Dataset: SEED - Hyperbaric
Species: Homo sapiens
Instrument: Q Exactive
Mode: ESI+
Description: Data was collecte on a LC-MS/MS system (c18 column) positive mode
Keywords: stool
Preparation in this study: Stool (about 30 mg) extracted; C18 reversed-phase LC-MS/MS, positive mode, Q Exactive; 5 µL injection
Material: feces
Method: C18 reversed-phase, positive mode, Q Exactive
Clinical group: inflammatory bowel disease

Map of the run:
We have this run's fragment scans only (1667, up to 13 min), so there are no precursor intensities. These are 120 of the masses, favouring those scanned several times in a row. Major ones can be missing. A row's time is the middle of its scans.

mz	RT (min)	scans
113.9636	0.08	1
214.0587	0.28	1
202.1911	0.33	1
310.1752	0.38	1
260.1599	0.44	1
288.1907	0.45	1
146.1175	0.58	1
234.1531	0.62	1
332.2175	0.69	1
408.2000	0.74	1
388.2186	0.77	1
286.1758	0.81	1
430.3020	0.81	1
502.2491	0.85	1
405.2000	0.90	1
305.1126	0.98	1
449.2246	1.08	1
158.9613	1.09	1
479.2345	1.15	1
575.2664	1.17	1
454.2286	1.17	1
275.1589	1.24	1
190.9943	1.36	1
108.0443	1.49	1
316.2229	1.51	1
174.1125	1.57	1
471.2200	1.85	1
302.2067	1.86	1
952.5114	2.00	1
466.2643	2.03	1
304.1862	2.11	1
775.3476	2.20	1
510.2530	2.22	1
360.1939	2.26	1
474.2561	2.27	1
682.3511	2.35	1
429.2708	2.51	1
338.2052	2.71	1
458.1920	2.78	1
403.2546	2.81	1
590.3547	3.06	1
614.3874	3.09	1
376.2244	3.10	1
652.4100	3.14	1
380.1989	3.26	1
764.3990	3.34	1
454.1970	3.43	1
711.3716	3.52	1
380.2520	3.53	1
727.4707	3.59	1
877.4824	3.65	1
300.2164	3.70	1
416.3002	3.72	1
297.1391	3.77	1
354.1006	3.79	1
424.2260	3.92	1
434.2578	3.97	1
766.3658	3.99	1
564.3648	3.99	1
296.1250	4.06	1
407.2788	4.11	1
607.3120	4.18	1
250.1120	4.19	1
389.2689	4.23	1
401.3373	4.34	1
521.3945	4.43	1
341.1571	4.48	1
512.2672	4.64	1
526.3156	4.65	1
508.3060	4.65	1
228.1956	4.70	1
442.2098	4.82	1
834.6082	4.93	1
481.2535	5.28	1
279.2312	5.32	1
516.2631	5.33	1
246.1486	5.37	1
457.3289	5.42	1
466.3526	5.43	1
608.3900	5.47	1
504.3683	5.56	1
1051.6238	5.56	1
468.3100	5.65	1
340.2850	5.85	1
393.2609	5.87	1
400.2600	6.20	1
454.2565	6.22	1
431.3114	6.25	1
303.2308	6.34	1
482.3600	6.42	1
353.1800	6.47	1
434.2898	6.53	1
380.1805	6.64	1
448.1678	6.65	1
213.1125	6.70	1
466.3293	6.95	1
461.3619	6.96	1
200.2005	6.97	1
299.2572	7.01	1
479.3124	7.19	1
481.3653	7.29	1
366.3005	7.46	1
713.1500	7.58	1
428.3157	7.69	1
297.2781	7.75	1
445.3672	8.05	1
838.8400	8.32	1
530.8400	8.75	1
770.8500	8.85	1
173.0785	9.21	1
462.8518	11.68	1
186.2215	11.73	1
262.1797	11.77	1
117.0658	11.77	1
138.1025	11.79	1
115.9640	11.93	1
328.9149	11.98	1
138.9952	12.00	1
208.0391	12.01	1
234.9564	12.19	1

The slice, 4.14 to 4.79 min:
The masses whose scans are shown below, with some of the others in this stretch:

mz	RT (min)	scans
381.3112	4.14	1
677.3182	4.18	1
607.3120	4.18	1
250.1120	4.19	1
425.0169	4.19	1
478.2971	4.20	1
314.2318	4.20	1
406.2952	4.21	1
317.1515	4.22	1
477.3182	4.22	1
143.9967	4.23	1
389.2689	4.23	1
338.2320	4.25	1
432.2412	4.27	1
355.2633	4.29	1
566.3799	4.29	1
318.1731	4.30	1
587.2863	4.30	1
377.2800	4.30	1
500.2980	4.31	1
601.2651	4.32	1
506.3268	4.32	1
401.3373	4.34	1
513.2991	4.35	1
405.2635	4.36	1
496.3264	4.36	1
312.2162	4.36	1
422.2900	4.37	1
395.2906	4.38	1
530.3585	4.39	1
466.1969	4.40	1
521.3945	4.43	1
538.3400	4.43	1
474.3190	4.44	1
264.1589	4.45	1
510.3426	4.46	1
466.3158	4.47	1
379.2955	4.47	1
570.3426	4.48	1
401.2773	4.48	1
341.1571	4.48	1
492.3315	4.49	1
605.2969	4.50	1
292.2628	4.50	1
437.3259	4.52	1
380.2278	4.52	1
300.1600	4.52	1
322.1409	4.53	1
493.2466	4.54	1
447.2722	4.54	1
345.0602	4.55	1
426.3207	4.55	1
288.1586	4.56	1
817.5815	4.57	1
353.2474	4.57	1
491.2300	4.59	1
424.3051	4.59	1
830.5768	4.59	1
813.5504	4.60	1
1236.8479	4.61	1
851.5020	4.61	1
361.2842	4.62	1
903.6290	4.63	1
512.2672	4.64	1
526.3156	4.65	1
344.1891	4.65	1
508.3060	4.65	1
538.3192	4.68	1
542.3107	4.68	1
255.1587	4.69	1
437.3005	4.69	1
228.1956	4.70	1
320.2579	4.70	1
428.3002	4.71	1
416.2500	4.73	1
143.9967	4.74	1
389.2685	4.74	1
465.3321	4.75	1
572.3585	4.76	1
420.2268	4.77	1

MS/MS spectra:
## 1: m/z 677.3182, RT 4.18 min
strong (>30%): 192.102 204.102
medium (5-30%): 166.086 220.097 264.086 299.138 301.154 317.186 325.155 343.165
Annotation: Formula: undetermined. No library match.

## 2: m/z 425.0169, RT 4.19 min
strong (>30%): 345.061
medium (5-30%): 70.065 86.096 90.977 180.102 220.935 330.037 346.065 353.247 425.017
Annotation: Precursor loses SO3 to 345.061. By mass alone: 86.096 C5H12N+, 70.065 C4H8N+. Formula: undetermined. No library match.

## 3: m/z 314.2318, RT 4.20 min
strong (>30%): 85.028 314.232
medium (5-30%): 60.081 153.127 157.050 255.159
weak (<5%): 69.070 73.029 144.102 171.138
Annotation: CAR 10:1, C17H32NO4, [M]+ (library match). The chain is known only by its carbons and double bonds. Compound class: acylcarnitine.
Peak assignments: 60.081: C3H10N+; 85.028: C4H5O2+; 153.127: C10H17O+; 255.159: C14H23O4+; 314.232: precursor

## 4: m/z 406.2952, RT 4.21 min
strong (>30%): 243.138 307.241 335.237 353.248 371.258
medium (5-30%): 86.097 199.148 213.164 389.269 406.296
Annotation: The ion is C24H40NO4+. (p = 0.98). Class: Steroids and steroid derivatives.
Peak assignments: 86.097: C5H12N+; 199.148: C15H19+; 213.164: C16H21+; 307.241: C23H31+; 335.237: C24H31O+; 353.248: C24H33O2+; 371.258: C24H35O3+; 389.269: C24H37O4+; 406.296: precursor

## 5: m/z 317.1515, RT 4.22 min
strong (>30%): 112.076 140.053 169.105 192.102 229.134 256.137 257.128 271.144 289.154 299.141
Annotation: Precursor loses H2O to 299.141. By mass alone: 112.076 C6H10NO+. Formula: undetermined. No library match.

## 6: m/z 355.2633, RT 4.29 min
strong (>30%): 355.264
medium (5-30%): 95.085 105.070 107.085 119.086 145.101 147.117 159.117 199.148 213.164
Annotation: The ion is C24H35O2+. (p = 1.00). Class: Steroids and steroid derivatives.
Peak assignments: 95.085: C7H11+; 105.070: C8H9+; 107.085: C8H11+; 119.086: C9H11+; 145.101: C11H13+; 147.117: C11H15+; 159.117: C12H15+; 199.148: C15H19+; 213.164: C16H21+; 355.264: precursor

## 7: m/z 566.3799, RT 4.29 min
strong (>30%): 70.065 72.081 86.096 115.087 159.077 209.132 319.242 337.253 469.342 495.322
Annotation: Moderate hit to Citrulline-CA, CC(CCC(=O)NC(CCCNC(N)=O)C(=O)O)C1CCC2C3C(O)CC4CC(O)CCC4(C)C3CC(O)C12C; C30H51N3O7 as [M+H]+. The formula is firmer than the structure.
Peak assignments: 115.087: C5H11N2O+; 159.077: C6H11N2O3+; 209.132: C16H17+; 469.342: C29H45N2O3+; 495.322: C30H43N2O4+

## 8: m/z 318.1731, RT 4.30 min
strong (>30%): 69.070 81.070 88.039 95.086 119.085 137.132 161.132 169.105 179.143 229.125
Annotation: Ion C15H28NO4S+, likely [M+H]+ of C15H27NO4S; structure open. (p = 0.80). Class: Carboxylic acids and derivatives.
Candidates for C15H27NO4S [M+H]+, with the chance of each: CCCCCC=CCCC(CC(=O)O)SCC(N)C(=O)O (in silico) (0.11); none of these (0.89)
Peak assignments: 69.070: C5H9+; 81.070: C6H9+; 88.039: C3H6NO2+; 95.086: C7H11+; 119.085: C9H11+; 137.132: C10H17+; 161.132: C12H17+; 169.105: C10H17S+; 179.143: C12H19O+; 229.125: C12H21O2S+

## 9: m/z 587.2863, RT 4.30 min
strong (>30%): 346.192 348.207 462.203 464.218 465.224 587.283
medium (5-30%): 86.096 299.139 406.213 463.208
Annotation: Ion C33H39N4O6+, likely [M+H]+ of C33H38N4O6; structure open. (p = 0.96). Class: Tetrapyrroles and derivatives.
Candidates for C33H38N4O6 [M+H]+, with the chance of each: C=CC1=C(C)C(Cc2[nH]c(C=c3[nH]c(=CC4=NC(=O)C(C)C4=CC)c(C)c3CCC(=O)O)c(CCC(=O)O)c2C)NC1=O (0.22); none of these (0.78)
Peak assignments: 86.096: C5H12N+; 299.139: C17H19N2O3+; 346.192: C22H24N3O+; 348.207: C22H26N3O+; 406.213: C24H28N3O3+; 462.203: C26H28N3O5+; 463.208: C26H29N3O5+•; 464.218: C26H30N3O5+; 465.224: C26H31N3O5+•; 587.283: precursor

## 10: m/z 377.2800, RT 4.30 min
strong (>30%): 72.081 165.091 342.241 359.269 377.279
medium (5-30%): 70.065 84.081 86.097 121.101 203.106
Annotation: Tentative composition C22H37N2O3+. (p = 0.88).
Peak assignments: 70.065: C4H8N+; 72.081: C4H10N+; 84.081: C5H10N+; 86.097: C5H12N+; 121.101: C9H13+; 165.091: C10H13O2+; 203.106: C13H15O2+; 359.269: C22H35N2O2+; 377.279: precursor

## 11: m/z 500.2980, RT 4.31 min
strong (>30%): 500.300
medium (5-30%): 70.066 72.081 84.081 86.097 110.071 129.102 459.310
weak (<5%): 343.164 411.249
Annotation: By mass alone: 129.102 C6H13N2O+, 110.071 C5H8N3+, 86.097 C5H12N+, 84.081 C5H10N+, 72.081 C4H10N+, 70.066 C4H8N+. Commonly read as 110.071 (histidine immonium), 86.097 (leucine or isoleucine immonium), 84.081 (lysine or pipecolate immonium), though other structures fit. Formula: undetermined. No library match.

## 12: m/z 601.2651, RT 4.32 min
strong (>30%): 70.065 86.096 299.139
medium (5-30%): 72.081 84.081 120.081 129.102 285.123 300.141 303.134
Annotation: By mass alone: 120.081 C8H10N+, 86.096 C5H12N+, 84.081 C5H10N+, 72.081 C4H10N+, 70.065 C4H8N+. Commonly read as 86.096 (leucine or isoleucine immonium), 84.081 (lysine or pipecolate immonium), 70.065 (proline immonium), though other structures fit. Formula: undetermined. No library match.

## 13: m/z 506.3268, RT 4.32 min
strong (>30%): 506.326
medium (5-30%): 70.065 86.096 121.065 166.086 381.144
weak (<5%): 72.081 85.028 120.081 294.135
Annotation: By mass alone: 121.065 C8H9O+, 120.081 C8H10N+, 86.096 C5H12N+, 85.028 C4H5O2+, 72.081 C4H10N+, 70.065 C4H8N+. Commonly read as 120.081 (phenylalanine immonium), 86.096 (leucine or isoleucine immonium), 70.065 (proline immonium), though other structures fit. Formula: undetermined. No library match.

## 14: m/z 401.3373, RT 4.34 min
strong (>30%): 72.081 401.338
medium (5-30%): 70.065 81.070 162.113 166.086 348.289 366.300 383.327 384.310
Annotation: Ion C22H45N2O4+, likely [M+H]+ of C22H44N2O4; structure open. (p = 0.92).
Peak assignments: 70.065: C4H8N+; 72.081: C4H10N+; 81.070: C6H9+; 162.113: C7H16NO3+; 166.086: C9H12NO2+; 348.289: C22H38NO2+; 366.300: C22H40NO3+; 383.327: C22H43N2O3+; 384.310: C22H42NO4+; 401.338: precursor

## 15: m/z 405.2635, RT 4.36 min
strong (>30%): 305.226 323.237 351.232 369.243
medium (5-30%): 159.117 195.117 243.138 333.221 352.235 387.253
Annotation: 3a-7,12-diketo-cholanic-acid, C24H36O5, [M+H]+, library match (level 2). SMILES CC(CCC(=O)O)C1CCC2C3C(=O)CC4CC(O)CCC4(C)C3CC(=O)C12C A positional isomer or stereoisomer could give the same spectrum. Compound class: Lipids and lipid-like molecules > Steroids and steroid derivatives.
Peak assignments: 159.117: C12H15+; 195.117: C15H15+; 243.138: C16H19O2+; 305.226: C23H29+; 323.237: C23H31O+; 333.221: C24H29O+; 351.232: C24H31O2+; 369.243: C24H33O3+; 387.253: C24H35O4+

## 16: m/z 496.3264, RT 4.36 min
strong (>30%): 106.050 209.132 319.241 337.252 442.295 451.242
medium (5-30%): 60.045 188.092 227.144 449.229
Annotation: Level 3: C27H45NO7 | [M+H]+ | Ser-CA or isomer | O=C(CCC(C)C1CCC2C3C(O)CC4CC(O)CCC4(C)C3CC(O)C12C)NC(CO)C(=O)O. (Steroids and steroid derivatives).
Peak assignments: 106.050: C3H8NO3+; 188.092: C8H14NO4+; 209.132: C16H17+; 227.144: C16H19O+; 319.241: C24H31+; 337.252: C24H33O+; 442.295: C27H40NO4+

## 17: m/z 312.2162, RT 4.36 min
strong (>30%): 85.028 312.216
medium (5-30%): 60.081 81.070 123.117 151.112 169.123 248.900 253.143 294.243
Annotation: Level 3: CAR 10:2 | C17H29NO4 | [M+H]+.
Peak assignments: 60.081: C3H10N+; 81.070: C6H9+; 85.028: C4H5O2+; 123.117: C9H15+; 151.112: C10H15O+; 169.123: C10H17O2+; 253.143: C14H21O4+; 312.216: precursor

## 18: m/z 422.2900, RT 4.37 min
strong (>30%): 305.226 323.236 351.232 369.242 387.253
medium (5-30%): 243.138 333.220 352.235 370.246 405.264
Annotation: Comes out with scan 15, and together they fit one molecule, C24H36O5, as [M+H]+ there and [M+NH4]+ here. Tentatively 3a-7,12-diketo-cholanic-acid, CC(CCC(=O)O)C1CCC2C3C(=O)CC4CC(O)CCC4(C)C3CC(=O)C12C or a related isomer (C24H36O5, [M+NH4]+). (p = 0.64). Class: Steroids and steroid derivatives.
Candidates for C24H36O5 [M+NH4]+, with the chance of each: 3a-7,12-diketo-cholanic-acid, CC(CCC(=O)O)C1CCC2C3C(=O)CC4CC(O)CCC4(C)C3CC(=O)C12C (0.34); 3alpha-Hydroxy-1,7-dioxo-5beta-cholan-24-oic Acid, CC(CCC(=O)O)C1CCC2C3C(=O)CC4CC(O)CC(=O)C4(C)C3CCC12C (0.05); CC(CCC(=O)O)C1CCC2C3CC(=O)C4CC(=O)CCC4(C)C3CC(O)C12C (0.03); none of these (0.58)
Peak assignments: 305.226: C23H29+; 323.236: C23H31O+; 333.220: C24H29O+; 351.232: C24H31O2+; 369.242: C24H33O3+; 387.253: C24H35O4+; 405.264: C24H37O5+

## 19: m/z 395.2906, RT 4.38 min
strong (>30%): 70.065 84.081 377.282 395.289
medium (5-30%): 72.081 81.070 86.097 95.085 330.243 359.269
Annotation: The ion is C22H39N2O4+. (p = 0.99).
Peak assignments: 70.065: C4H8N+; 72.081: C4H10N+; 81.070: C6H9+; 84.081: C5H10N+; 86.097: C5H12N+; 95.085: C7H11+; 330.243: C21H32NO2+; 359.269: C22H35N2O2+; 395.289: precursor

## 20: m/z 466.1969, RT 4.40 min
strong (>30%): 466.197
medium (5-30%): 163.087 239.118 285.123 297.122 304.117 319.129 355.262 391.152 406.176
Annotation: Ion C25H28N3O6+, likely [M+H]+ of C25H27N3O6; structure open. (p = 0.95). Class: Tetrapyrroles and derivatives.
Candidates for C25H27N3O6 [M+H]+, with the chance of each: Uroerythrin, C=CC1=C(C)C(=O)N=C1C=c1[nH]c(=Cc2[nH]c(O)c(C)c2CCC(=O)O)c(CCC(=O)O)c1C (0.29); C=CC1=C(C)C(=Cc2[nH]c(C=C3NC(=O)C(C)=C3CCC(=O)O)c(CCC(=O)O)c2C)NC1=O (0.25); none of these (0.46)
Peak assignments: 163.087: C9H11N2O+; 239.118: C15H15N2O+; 285.123: C16H17N2O3+; 297.122: C14H19NO6+•; 304.117: C16H18NO5+; 319.129: C16H19N2O5+; 391.152: C22H21N3O4+•; 406.176: C23H24N3O4+; 466.197: precursor

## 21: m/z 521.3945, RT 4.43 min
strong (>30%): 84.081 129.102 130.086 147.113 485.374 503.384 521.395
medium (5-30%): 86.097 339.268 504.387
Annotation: Ion C30H53N2O5+, likely [M+H]+ of C30H52N2O5; structure open. (p = 0.96). Class: Steroids and steroid derivatives.
Peak assignments: 84.081: C5H10N+; 86.097: C5H12N+; 129.102: C6H13N2O+; 130.086: C6H12NO2+; 147.113: C6H15N2O2+; 485.374: C30H49N2O3+; 503.384: C30H51N2O4+; 521.395: precursor

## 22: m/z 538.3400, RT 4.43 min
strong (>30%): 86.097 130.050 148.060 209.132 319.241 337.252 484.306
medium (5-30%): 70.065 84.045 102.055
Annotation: Glu-CA, CC(CCC(=O)NC(CCC(=O)O)C(=O)O)C1CCC2C3C(O)CC4CC(O)CCC4(C)C3CC(O)C12C or a close isomer (C29H47NO8, [M+H]+). (p = 0.94). Class: Steroids and steroid derivatives.
Candidates for C29H47NO8 [M+H]+, with the chance of each: Glu-CA, CC(CCC(=O)NC(CCC(=O)O)C(=O)O)C1CCC2C3C(O)CC4CC(O)CCC4(C)C3CC(O)C12C (0.36); none of these (0.64)
Peak assignments: 70.065: C4H8N+; 84.045: C4H6NO+; 86.097: C5H12N+; 102.055: C4H8NO2+; 130.050: C5H8NO3+; 148.060: C5H10NO4+; 209.132: C16H17+; 484.306: C29H42NO5+

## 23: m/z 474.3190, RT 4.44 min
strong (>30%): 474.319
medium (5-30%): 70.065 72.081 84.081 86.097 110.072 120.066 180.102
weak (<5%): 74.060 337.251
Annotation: By mass alone: 120.066 C4H10NO3+, 110.072 C5H8N3+, 86.097 C5H12N+, 84.081 C5H10N+, 74.060 C3H8NO+, 72.081 C4H10N+, 70.065 C4H8N+. Commonly read as 110.072 (histidine immonium), 86.097 (leucine or isoleucine immonium), 84.081 (lysine or pipecolate immonium), though other structures fit. Formula: undetermined. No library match.

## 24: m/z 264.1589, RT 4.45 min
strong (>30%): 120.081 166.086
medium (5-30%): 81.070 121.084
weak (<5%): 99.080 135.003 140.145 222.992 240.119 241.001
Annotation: Tentatively Phe-C6:0, CCCCCC(=O)NC(Cc1ccccc1)C(=O)O (C15H21NO3, [M+H]+). (p = 0.64). Class: Carboxylic acids and derivatives.
Candidates for C15H21NO3 [M+H]+, with the chance of each: Phe-C6:0, CCCCCC(=O)NC(Cc1ccccc1)C(=O)O (0.64); 2-(4-methylpentanoylamino)-3-phenylpropanoic acid, CC(C)CCC(=O)NC(Cc1ccccc1)C(=O)O (0.07); none of these (0.29)
Peak assignments: 81.070: C6H9+; 120.081: C8H10N+; 166.086: C9H12NO2+

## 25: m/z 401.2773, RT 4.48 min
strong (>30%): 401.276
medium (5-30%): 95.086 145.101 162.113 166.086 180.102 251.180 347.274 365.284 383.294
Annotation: Tentative composition C22H38N2NaO3+. This scan alone may not settle the call. (p = 0.76).
Peak assignments: 95.086: C7H11+; 145.101: C11H13+; 162.113: C7H16NO3+; 166.086: C9H12NO2+; 180.102: C10H14NO2+; 251.180: C19H23+; 401.276: precursor

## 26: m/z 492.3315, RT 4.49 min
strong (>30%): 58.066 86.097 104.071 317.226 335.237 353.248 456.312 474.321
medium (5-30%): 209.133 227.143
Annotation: Tentative composition C28H46NO6+. (p = 0.80). Class: Steroids and steroid derivatives.
Peak assignments: 58.066: C3H8N+; 86.097: C5H12N+; 104.071: C4H10NO2+; 209.133: C16H17+; 227.143: C16H19O+; 456.312: C28H42NO4+; 474.321: C28H44NO5+

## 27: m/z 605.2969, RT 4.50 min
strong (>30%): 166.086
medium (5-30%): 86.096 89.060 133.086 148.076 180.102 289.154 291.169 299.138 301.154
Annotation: Tentative composition C33H41N4O7+. This ion alone may not settle the call. (p = 0.61).
Peak assignments: 86.096: C5H12N+; 148.076: C9H10NO+; 166.086: C9H12NO2+; 180.102: C10H14NO2+; 289.154: C16H21N2O3+; 291.169: C16H23N2O3+; 299.138: C17H19N2O3+; 301.154: C17H21N2O3+

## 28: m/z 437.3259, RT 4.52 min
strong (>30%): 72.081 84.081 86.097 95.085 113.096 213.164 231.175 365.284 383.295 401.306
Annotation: Precursor loses 3 H2O to 383.295. By mass alone: 113.096 C7H13O+, 95.085 C7H11+, 86.097 C5H12N+, 84.081 C5H10N+, 72.081 C4H10N+. Commonly read as 86.097 (leucine or isoleucine immonium), 84.081 (lysine or pipecolate immonium), though other structures fit. Formula: undetermined. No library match.

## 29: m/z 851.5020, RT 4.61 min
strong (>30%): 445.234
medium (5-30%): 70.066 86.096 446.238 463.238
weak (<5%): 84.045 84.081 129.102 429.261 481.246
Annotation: Tentative composition C48H76KO10+. This ion alone may not settle the call. (p = 0.52).
Peak assignments: 445.234: C24H38KO5+; 463.238: C31H36KO+

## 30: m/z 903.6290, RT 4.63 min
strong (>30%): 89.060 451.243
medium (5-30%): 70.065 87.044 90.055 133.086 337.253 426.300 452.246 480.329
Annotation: By mass alone: 133.086 C6H13O3+, 90.055 C3H8NO2+, 89.060 C4H9O2+, 87.044 C4H7O2+, 70.065 C4H8N+. Commonly read as 89.060 (polyethylene glycol unit), though other structures fit. Formula: undetermined. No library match.

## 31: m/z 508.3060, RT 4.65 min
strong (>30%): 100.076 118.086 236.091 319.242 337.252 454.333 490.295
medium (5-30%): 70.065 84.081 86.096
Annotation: Tentative composition C31H42NO5+. (p = 0.88). Class: Steroids and steroid derivatives. This scan alone may not settle the call.
Peak assignments: 70.065: C4H8N+; 84.081: C5H10N+; 86.096: C5H12N+; 100.076: C5H10NO+; 118.086: C5H12NO2+; 236.091: C12H14NO4+; 319.242: C24H31+; 337.252: C24H33O+; 490.295: C31H40NO4+

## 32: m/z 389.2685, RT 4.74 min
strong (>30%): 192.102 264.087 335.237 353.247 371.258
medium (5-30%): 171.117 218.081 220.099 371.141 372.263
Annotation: Ion C24H37O4+, likely [M+H]+ of C24H36O4; structure open. (p = 0.72). Class: Steroids and steroid derivatives.
Candidates, with the chance of each: 3,12-Diketocholanic acid, CC(CCC(=O)O)C1CCC2C3CCC4CC(=O)CCC4(C)C3CC(=O)C12C as [M+H]+ (0.09); CC(CCC(=O)O)C1CCC2C3C(O)C(O)C4CC(O)CCC4(C)C3CC(O)C12C as [M+H-2H2O]+ (0.07); 9(11),(5beta)-Cholenic acid-3alpha-ol-12-one, CC(CCC(=O)O)C1CCC2C3CCC4CC(O)CCC4(C)C3=CC(=O)C12C as [M+H]+ (0.05); 7alpha-hydroxy-3-oxochol-4-en-24-oate, CC(CCC(=O)O)C1CCC2C3C(O)CC4=CC(=O)CCC4(C)C3CCC12C as [M+H]+ (0.03); none of these (0.76)
Peak assignments: 171.117: C13H15+; 335.237: C24H31O+; 353.247: C24H33O2+; 371.258: C24H35O3+

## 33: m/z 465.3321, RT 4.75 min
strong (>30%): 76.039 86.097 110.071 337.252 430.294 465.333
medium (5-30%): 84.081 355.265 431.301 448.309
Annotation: Ion C26H45N2O5+, likely [M+NH4]+ of C26H41NO5; structure open. (p = 0.99). Class: Steroids and steroid derivatives.
Candidates for C26H41NO5 [M+NH4]+, with the chance of each: 7-oxo-glycolithocholate, CC(CCC(=O)NCC(=O)O)C1CCC2C3C(=O)CC4CC(O)CCC4(C)C3CCC12C (0.19); none of these (0.81)
Peak assignments: 76.039: C2H6NO2+; 84.081: C5H10N+; 86.097: C5H12N+; 337.252: C24H33O+; 430.294: C26H40NO4+; 465.333: precursor

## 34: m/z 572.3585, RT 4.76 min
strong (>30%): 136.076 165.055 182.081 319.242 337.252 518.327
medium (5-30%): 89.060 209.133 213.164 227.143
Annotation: Neutral formula C33H49NO7 ([M+H]+); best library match Tyr-CA, SMILES O=C(CCC(C)C1CCC2C3C(O)CC4CC(O)CCC4(C)C3CC(O)C12C)NC(Cc1ccc(O)cc1)C(=O)O.
Peak assignments: 136.076: C8H10NO+ tyrosine immonium; 165.055: C9H9O3+ (piece *C(Cc1ccc(O)cc1)C(=O)O); 182.081: C9H12NO3+ (piece *NC(Cc1ccc(O)cc1)C(=O)O); 209.133: C16H17+; 213.164: C16H21+; 227.143: C16H19O+; 319.242: C24H31+; 337.252: C24H33O+; 518.327: C33H44NO4+

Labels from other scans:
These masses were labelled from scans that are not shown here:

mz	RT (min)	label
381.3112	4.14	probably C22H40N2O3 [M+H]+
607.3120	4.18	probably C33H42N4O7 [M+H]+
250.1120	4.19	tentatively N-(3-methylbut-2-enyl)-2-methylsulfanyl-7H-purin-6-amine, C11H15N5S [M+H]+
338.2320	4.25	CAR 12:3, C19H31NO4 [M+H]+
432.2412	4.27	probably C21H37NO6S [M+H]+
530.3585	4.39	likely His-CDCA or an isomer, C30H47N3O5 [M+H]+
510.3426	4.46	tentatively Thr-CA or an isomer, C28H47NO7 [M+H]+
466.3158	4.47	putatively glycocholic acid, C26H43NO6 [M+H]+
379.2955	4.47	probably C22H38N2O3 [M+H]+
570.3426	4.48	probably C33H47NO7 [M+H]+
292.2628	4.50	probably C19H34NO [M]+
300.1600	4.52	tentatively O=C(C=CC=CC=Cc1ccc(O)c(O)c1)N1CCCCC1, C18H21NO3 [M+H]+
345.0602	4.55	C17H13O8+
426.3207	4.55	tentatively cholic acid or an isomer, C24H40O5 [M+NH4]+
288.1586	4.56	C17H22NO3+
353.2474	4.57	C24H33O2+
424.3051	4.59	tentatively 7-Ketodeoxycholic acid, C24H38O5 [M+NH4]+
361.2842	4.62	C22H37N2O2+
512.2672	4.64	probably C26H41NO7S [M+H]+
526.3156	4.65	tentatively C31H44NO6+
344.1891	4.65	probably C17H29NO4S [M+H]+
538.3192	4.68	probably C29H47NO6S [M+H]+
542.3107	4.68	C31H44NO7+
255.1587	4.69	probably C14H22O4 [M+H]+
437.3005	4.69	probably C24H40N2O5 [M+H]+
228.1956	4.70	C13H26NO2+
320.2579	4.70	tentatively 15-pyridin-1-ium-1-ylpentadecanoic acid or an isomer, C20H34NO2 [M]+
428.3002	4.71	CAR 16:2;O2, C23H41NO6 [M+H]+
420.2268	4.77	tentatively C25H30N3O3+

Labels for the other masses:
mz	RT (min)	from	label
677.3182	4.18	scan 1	unlabelled
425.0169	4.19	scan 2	unlabelled
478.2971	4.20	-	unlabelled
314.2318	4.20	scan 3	putatively CAR 10:1, C17H32NO4 [M]+
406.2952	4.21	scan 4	C24H40NO4+
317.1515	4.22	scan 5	unlabelled
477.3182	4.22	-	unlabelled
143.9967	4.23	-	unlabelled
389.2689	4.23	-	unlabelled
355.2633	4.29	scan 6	C24H35O2+
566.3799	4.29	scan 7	tentatively Citrulline-CA or an isomer, C30H51N3O7 [M+H]+
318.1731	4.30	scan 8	probably C15H27NO4S [M+H]+
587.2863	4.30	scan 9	probably C33H38N4O6 [M+H]+
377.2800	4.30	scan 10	tentatively C22H37N2O3+
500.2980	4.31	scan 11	unlabelled
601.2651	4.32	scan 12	unlabelled
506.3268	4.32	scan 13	unlabelled
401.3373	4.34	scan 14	probably C22H44N2O4 [M+H]+
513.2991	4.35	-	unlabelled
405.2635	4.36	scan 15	putatively 3a-7,12-diketo-cholanic-acid, C24H36O5 [M+H]+
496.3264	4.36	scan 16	tentatively Ser-CA or an isomer, C27H45NO7 [M+H]+
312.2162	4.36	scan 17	CAR 10:2, C17H29NO4 [M+H]+
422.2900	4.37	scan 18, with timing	probably [M+NH4]+ of the molecule that gives 405.2635 (putatively 3a-7,12-diketo-cholanic-acid)
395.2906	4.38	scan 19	C22H39N2O4+
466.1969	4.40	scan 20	probably C25H27N3O6 [M+H]+
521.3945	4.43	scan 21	probably C30H52N2O5 [M+H]+
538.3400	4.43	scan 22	Glu-CA or an isomer, C29H47NO8 [M+H]+
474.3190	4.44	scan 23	unlabelled
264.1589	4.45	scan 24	tentatively Phe-C6:0, C15H21NO3 [M+H]+
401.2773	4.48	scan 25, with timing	probably [M+Na]+ of the molecule that gives 379.2955 (C22H38N2O3)
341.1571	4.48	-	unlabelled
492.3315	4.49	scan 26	tentatively C28H46NO6+
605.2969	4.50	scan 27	tentatively C33H41N4O7+
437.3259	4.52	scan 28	unlabelled
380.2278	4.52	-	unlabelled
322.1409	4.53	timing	probably [M+Na]+ of the molecule that gives 300.1600 (tentatively O=C(C=CC=CC=Cc1ccc(O)c(O)c1)N1CCCCC1)
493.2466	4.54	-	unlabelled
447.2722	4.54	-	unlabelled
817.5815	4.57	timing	probably [2M+H]+ of the molecule that gives 426.3207 (tentatively cholic acid or an isomer)
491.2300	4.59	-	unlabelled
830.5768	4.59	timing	probably [2M+NH4]+ of the molecule that gives 424.3051 (tentatively 7-Ketodeoxycholic acid)
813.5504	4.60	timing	probably [2M+H]+ of the molecule that gives 424.3051 (tentatively 7-Ketodeoxycholic acid)
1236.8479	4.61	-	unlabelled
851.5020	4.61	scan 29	tentatively C48H76KO10+
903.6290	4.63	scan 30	unlabelled
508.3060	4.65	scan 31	tentatively C31H42NO5+
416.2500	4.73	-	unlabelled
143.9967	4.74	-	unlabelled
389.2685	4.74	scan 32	probably C24H36O4 [M+H]+
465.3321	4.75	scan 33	probably C26H41NO5 [M+NH4]+
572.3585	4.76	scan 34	putatively Tyr-CA, C33H49NO7 [M+H]+

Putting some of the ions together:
- At 4.36 min, 2 masses probably come from one molecule, putatively 3a-7,12-diketo-cholanic-acid (C24H36O5): 405.2635 [M+H]+ and 422.2900 [M+NH4]+.
- At 4.47 min, 2 masses probably come from one molecule, C22H38N2O3: 379.2955 [M+H]+ and 401.2773 [M+Na]+.
- At 4.52 min, 2 masses probably come from one molecule, tentatively O=C(C=CC=CC=Cc1ccc(O)c(O)c1)N1CCCCC1 (C18H21NO3): 300.1600 [M+H]+ and 322.1409 [M+Na]+.
- At 4.55 min, 2 masses probably come from one molecule, tentatively cholic acid or an isomer (C24H40O5): 426.3207 [M+NH4]+ and 817.5815 [2M+H]+.
- At 4.59 min, 3 masses probably come from one molecule, tentatively 7-Ketodeoxycholic acid (C24H38O5): 424.3051 [M+NH4]+, 813.5504 [2M+H]+ and 830.5768 [2M+NH4]+.